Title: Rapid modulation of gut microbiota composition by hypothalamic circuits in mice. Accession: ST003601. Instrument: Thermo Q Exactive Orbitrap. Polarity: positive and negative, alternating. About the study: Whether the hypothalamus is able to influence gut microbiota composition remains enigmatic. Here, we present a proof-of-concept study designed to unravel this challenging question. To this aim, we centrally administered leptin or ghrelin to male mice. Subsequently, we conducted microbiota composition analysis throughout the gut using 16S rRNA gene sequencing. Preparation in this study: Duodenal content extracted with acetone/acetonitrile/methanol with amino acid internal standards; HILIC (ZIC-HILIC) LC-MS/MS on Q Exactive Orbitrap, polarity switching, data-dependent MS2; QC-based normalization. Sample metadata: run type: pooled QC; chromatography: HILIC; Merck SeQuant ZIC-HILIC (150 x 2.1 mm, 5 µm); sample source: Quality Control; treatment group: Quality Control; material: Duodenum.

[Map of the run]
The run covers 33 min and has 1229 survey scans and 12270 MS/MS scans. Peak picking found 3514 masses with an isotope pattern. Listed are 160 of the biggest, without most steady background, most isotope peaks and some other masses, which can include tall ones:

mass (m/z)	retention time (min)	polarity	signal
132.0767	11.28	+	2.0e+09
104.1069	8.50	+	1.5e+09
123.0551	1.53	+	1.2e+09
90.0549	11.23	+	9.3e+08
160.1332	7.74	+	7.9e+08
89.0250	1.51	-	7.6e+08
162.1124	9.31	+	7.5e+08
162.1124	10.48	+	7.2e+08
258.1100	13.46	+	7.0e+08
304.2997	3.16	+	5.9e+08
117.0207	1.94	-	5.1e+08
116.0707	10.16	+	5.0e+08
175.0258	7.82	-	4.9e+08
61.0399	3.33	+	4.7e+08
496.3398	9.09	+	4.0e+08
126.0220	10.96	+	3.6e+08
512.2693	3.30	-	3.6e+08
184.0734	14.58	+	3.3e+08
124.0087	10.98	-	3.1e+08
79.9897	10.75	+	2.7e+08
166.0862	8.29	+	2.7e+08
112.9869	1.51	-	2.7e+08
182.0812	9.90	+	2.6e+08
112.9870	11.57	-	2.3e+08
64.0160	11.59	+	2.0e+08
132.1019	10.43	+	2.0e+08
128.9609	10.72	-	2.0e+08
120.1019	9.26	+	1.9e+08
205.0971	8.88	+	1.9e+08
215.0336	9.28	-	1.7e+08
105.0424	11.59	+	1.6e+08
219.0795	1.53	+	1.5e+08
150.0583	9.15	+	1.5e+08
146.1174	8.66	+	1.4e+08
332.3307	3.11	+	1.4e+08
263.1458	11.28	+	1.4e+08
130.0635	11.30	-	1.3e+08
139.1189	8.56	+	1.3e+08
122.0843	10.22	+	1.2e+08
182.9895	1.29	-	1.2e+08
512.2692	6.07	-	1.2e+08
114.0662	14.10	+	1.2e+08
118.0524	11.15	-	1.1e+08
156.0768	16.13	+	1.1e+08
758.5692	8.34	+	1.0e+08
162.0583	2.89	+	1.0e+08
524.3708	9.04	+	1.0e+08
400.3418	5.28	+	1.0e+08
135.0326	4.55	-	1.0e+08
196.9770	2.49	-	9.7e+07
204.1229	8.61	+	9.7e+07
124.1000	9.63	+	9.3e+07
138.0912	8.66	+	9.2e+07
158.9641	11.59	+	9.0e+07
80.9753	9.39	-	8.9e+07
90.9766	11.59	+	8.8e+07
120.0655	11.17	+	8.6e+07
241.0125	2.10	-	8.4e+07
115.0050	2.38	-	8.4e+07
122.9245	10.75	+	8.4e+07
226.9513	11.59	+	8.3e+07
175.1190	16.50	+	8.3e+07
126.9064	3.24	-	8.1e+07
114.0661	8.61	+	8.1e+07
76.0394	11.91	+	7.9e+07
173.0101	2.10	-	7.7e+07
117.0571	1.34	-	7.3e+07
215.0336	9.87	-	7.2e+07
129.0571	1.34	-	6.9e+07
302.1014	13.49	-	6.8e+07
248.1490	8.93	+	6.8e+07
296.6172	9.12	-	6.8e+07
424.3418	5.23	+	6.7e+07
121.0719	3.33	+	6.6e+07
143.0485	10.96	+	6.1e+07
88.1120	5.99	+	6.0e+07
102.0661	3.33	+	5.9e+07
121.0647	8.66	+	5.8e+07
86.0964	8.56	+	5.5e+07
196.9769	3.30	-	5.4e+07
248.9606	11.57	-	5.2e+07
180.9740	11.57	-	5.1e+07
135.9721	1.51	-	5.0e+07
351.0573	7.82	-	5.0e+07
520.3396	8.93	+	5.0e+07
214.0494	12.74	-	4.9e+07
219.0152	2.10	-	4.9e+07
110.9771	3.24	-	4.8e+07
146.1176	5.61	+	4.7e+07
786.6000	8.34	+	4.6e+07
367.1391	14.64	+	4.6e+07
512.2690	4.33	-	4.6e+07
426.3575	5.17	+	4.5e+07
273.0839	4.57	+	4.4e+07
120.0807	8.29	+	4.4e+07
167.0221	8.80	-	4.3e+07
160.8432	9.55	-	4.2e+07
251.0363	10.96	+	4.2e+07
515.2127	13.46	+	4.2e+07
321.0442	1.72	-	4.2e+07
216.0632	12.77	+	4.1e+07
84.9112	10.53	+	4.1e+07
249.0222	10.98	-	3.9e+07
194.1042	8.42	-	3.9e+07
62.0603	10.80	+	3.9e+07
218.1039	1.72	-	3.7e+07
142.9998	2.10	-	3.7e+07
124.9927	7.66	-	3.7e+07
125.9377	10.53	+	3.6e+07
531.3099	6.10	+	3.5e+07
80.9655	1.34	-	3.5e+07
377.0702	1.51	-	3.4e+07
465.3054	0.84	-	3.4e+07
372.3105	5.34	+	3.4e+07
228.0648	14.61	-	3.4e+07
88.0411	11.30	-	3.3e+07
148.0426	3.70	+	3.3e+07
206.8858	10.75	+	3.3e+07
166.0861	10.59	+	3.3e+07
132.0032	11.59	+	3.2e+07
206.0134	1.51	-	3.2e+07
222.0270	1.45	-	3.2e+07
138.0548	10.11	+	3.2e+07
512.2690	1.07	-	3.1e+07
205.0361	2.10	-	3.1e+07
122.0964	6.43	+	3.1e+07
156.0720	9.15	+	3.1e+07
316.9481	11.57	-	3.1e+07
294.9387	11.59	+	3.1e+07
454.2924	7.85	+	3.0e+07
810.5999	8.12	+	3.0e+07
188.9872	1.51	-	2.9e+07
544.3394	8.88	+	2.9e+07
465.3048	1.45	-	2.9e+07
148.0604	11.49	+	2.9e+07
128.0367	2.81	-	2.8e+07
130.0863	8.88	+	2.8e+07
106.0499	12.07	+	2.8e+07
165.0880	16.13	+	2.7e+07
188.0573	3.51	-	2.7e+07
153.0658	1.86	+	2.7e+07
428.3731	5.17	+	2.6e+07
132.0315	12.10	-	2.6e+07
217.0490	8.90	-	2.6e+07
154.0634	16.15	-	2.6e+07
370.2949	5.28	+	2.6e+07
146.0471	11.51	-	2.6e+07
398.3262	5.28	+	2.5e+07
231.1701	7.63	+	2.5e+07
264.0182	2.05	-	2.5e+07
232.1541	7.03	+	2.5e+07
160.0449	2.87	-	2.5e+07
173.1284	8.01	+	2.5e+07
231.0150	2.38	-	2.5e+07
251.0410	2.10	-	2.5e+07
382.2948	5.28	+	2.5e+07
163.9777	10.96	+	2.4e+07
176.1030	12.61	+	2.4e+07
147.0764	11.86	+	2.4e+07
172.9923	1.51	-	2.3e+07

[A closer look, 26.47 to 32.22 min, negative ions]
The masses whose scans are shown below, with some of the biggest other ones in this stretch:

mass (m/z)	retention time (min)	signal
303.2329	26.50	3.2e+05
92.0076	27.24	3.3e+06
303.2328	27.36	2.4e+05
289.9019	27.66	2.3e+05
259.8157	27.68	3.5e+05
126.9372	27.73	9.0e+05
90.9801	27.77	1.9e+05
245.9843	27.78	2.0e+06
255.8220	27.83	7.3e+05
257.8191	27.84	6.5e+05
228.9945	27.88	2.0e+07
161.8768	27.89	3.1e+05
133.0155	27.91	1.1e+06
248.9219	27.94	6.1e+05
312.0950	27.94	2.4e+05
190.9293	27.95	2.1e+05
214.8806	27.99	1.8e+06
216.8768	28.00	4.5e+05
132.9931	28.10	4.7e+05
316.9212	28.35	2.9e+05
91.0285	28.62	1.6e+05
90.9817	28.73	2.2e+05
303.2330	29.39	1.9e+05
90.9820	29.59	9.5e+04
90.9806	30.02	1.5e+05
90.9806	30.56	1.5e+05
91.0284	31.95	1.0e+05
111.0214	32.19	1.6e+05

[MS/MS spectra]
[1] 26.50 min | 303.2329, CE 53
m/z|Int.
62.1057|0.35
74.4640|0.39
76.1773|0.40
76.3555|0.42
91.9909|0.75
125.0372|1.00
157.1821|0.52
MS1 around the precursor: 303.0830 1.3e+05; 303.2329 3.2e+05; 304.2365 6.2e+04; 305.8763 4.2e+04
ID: Ion formula probably C20H31O2-. Some main peaks are unassigned, so the spectrum may be mixed.

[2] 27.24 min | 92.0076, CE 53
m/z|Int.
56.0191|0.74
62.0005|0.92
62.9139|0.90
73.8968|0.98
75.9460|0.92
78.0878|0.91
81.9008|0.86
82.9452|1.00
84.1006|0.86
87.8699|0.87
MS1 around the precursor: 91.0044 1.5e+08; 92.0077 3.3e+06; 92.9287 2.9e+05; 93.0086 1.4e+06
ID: Reads as inorganic or metal-containing ion.

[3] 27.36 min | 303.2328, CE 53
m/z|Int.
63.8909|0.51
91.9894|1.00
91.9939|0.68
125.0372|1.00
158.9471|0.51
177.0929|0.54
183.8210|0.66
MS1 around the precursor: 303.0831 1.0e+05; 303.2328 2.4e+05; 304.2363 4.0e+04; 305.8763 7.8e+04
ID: Ion formula probably C20H31O2-. Some main peaks are unassigned, so the spectrum may be mixed.

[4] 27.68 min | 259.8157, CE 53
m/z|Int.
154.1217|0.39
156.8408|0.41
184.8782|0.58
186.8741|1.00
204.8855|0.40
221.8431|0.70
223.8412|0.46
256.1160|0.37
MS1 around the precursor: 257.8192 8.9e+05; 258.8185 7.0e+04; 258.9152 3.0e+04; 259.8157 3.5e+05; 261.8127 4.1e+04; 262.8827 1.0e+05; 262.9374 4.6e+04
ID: Reads as inorganic or metal-containing ion.

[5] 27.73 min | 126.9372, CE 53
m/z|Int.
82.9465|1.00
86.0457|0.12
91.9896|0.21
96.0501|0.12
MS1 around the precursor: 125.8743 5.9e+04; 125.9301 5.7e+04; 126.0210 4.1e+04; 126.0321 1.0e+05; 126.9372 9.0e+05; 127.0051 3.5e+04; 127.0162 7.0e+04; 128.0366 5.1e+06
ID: Reads as inorganic or metal-containing ion. A better scan would help confirm this.

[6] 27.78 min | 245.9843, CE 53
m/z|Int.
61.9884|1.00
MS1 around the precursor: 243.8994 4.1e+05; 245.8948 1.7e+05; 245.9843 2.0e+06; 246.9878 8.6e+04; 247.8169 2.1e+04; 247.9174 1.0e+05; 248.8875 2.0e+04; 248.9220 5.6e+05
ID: Tentative formulas, best first: C4H9NO7PS- 0.23.

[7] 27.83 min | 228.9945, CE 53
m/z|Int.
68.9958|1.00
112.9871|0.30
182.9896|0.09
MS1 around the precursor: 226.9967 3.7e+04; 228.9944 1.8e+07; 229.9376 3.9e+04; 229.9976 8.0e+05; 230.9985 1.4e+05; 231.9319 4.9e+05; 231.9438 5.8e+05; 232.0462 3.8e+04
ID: Ion formula probably C4H3F6O4-.
Peak assignments:
  182.9896: C3HF6O2- loss of CH2O2
  68.9958: CF3- loss of C3H3F3O4

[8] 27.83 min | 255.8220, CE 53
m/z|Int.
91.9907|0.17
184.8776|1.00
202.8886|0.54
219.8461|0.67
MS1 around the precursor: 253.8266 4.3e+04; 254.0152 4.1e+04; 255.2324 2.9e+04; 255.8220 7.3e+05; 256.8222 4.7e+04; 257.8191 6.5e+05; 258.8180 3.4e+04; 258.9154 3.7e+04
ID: Reads as inorganic or metal-containing ion.

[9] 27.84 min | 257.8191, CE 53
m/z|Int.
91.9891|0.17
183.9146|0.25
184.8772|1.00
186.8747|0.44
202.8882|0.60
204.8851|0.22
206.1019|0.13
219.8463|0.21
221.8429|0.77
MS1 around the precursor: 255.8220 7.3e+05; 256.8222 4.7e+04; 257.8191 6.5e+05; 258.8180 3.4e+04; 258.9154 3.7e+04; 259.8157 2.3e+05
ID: Reads as inorganic or metal-containing ion.

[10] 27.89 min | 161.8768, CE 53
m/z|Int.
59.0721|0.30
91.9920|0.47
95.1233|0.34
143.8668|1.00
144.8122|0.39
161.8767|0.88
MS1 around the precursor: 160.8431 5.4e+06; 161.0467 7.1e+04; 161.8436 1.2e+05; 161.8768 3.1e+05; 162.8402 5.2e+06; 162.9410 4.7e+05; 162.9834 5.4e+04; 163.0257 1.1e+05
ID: Reads as inorganic or metal-containing ion. A better scan would help confirm this.

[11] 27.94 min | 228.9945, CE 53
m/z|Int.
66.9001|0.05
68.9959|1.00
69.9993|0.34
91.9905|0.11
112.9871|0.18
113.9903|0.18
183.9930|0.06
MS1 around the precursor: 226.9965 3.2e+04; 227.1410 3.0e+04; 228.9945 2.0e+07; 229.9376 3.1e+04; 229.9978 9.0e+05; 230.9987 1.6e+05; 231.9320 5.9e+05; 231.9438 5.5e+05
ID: The ion is C4H3F6O4-. Likely class: Organooxygen compounds. A better scan would help confirm this.
Peak assignments:
  68.9959: CF3- loss of C3H3F3O4

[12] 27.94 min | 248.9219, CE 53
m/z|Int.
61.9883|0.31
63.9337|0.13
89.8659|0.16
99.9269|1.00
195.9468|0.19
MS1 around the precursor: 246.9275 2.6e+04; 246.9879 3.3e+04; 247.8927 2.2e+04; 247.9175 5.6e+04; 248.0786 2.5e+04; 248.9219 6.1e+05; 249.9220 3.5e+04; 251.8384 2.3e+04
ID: Reads as inorganic or metal-containing ion.

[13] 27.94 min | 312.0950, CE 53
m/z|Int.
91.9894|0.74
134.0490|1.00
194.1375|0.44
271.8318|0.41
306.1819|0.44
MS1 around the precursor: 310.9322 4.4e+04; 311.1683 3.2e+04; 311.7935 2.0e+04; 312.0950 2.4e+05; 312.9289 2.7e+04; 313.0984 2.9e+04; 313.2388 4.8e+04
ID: Tentatively Adenosine, Nc1ncnc2c1ncn2C1OC(CO)C(O)C1O or a related isomer (C10H13N5O4, [M+HCOO]-).

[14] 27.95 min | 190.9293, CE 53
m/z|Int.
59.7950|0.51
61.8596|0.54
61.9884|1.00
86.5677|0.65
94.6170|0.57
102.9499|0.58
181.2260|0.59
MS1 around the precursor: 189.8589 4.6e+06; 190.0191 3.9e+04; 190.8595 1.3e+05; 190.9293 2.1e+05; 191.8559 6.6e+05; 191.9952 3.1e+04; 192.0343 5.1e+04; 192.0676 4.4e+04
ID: Reads as inorganic or metal-containing ion. A better scan would help confirm this.

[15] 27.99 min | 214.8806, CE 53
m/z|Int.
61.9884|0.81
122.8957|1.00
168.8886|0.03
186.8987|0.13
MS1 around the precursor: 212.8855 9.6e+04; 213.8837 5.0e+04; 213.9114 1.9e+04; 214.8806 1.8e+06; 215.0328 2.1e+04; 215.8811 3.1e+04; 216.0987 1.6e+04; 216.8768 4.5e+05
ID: Reads as inorganic or metal-containing ion.

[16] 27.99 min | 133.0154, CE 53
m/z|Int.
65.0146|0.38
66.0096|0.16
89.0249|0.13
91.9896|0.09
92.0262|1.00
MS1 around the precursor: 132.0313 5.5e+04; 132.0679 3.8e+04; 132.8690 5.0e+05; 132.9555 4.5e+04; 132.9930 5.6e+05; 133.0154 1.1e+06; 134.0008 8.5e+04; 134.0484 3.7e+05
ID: Ion formula probably C5HN4O-. Some main peaks are unassigned, so the spectrum may be mixed. The spectrum may be mixed.

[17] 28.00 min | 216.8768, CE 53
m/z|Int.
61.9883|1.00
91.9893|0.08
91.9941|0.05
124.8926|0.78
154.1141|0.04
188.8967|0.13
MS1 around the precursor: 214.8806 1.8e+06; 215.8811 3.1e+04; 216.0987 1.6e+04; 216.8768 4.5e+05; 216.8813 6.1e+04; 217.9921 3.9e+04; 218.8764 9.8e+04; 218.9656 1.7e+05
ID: Reads as inorganic or metal-containing ion.

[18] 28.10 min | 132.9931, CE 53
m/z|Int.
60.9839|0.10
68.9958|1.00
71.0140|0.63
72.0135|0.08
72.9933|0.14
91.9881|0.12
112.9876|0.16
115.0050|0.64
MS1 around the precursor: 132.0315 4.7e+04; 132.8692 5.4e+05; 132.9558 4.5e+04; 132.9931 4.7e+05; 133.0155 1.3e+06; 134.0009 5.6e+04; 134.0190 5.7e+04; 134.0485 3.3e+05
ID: By mass alone: 71.0140 C3H3O2-. The spectrum may be mixed.

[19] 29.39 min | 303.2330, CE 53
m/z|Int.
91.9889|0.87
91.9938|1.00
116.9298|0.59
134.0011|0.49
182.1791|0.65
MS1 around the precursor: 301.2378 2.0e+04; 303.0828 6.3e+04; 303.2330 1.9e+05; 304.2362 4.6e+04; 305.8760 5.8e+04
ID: Ion formula probably C20H31O2-. Some main peaks are unassigned, so the spectrum may be mixed.

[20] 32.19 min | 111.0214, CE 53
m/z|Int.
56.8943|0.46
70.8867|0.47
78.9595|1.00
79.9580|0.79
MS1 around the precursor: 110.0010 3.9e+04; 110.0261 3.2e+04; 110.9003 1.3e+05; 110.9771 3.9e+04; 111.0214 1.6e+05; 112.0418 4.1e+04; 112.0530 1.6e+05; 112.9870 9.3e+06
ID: Reads as inorganic or metal-containing ion. The spectrum may be mixed.

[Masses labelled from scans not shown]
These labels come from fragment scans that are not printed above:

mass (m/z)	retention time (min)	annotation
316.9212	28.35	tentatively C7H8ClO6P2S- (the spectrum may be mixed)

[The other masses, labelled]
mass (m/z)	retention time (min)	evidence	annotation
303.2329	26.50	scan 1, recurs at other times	tentatively C20H31O2- (the spectrum may be mixed) (perhaps background, or a peak's tail)
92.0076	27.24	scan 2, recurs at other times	probably an inorganic or metal-containing ion (perhaps background, or a peak's tail)
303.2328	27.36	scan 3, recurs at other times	tentatively C20H31O2- (the spectrum may be mixed) (perhaps background, or a peak's tail)
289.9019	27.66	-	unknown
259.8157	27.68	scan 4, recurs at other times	probably an inorganic or metal-containing ion (perhaps background, or a peak's tail)
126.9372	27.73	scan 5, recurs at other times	probably an inorganic or metal-containing ion (perhaps background, or a peak's tail)
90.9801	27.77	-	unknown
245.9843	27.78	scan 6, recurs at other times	unknown (perhaps background, or a peak's tail)
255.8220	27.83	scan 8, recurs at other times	probably an inorganic or metal-containing ion (perhaps background, or a peak's tail)
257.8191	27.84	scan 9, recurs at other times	probably an inorganic or metal-containing ion (perhaps background, or a peak's tail)
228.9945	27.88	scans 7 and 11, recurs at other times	tentatively C4H3F6O4- (perhaps background, or a peak's tail)
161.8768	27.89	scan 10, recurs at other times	probably an inorganic or metal-containing ion (perhaps background, or a peak's tail)
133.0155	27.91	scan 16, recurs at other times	tentatively C5HN4O- (the spectrum may be mixed) (perhaps background, or a peak's tail)
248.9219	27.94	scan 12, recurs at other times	probably an inorganic or metal-containing ion (perhaps background, or a peak's tail)
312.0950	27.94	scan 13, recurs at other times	tentatively Adenosine or an isomer, C10H13N5O4 [M+HCOO]- (perhaps background, or a peak's tail)
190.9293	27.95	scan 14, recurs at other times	probably an inorganic or metal-containing ion (perhaps background, or a peak's tail)
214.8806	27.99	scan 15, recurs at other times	probably an inorganic or metal-containing ion (perhaps background, or a peak's tail)
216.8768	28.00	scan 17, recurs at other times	probably an inorganic or metal-containing ion (perhaps background, or a peak's tail)
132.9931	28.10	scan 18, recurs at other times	unknown (perhaps background, or a peak's tail)
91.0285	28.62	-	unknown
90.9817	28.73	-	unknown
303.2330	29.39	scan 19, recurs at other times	tentatively C20H31O2- (the spectrum may be mixed) (perhaps background, or a peak's tail)
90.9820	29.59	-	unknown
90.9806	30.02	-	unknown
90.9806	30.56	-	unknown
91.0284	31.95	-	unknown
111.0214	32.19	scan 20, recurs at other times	probably an inorganic or metal-containing ion (perhaps background, or a peak's tail)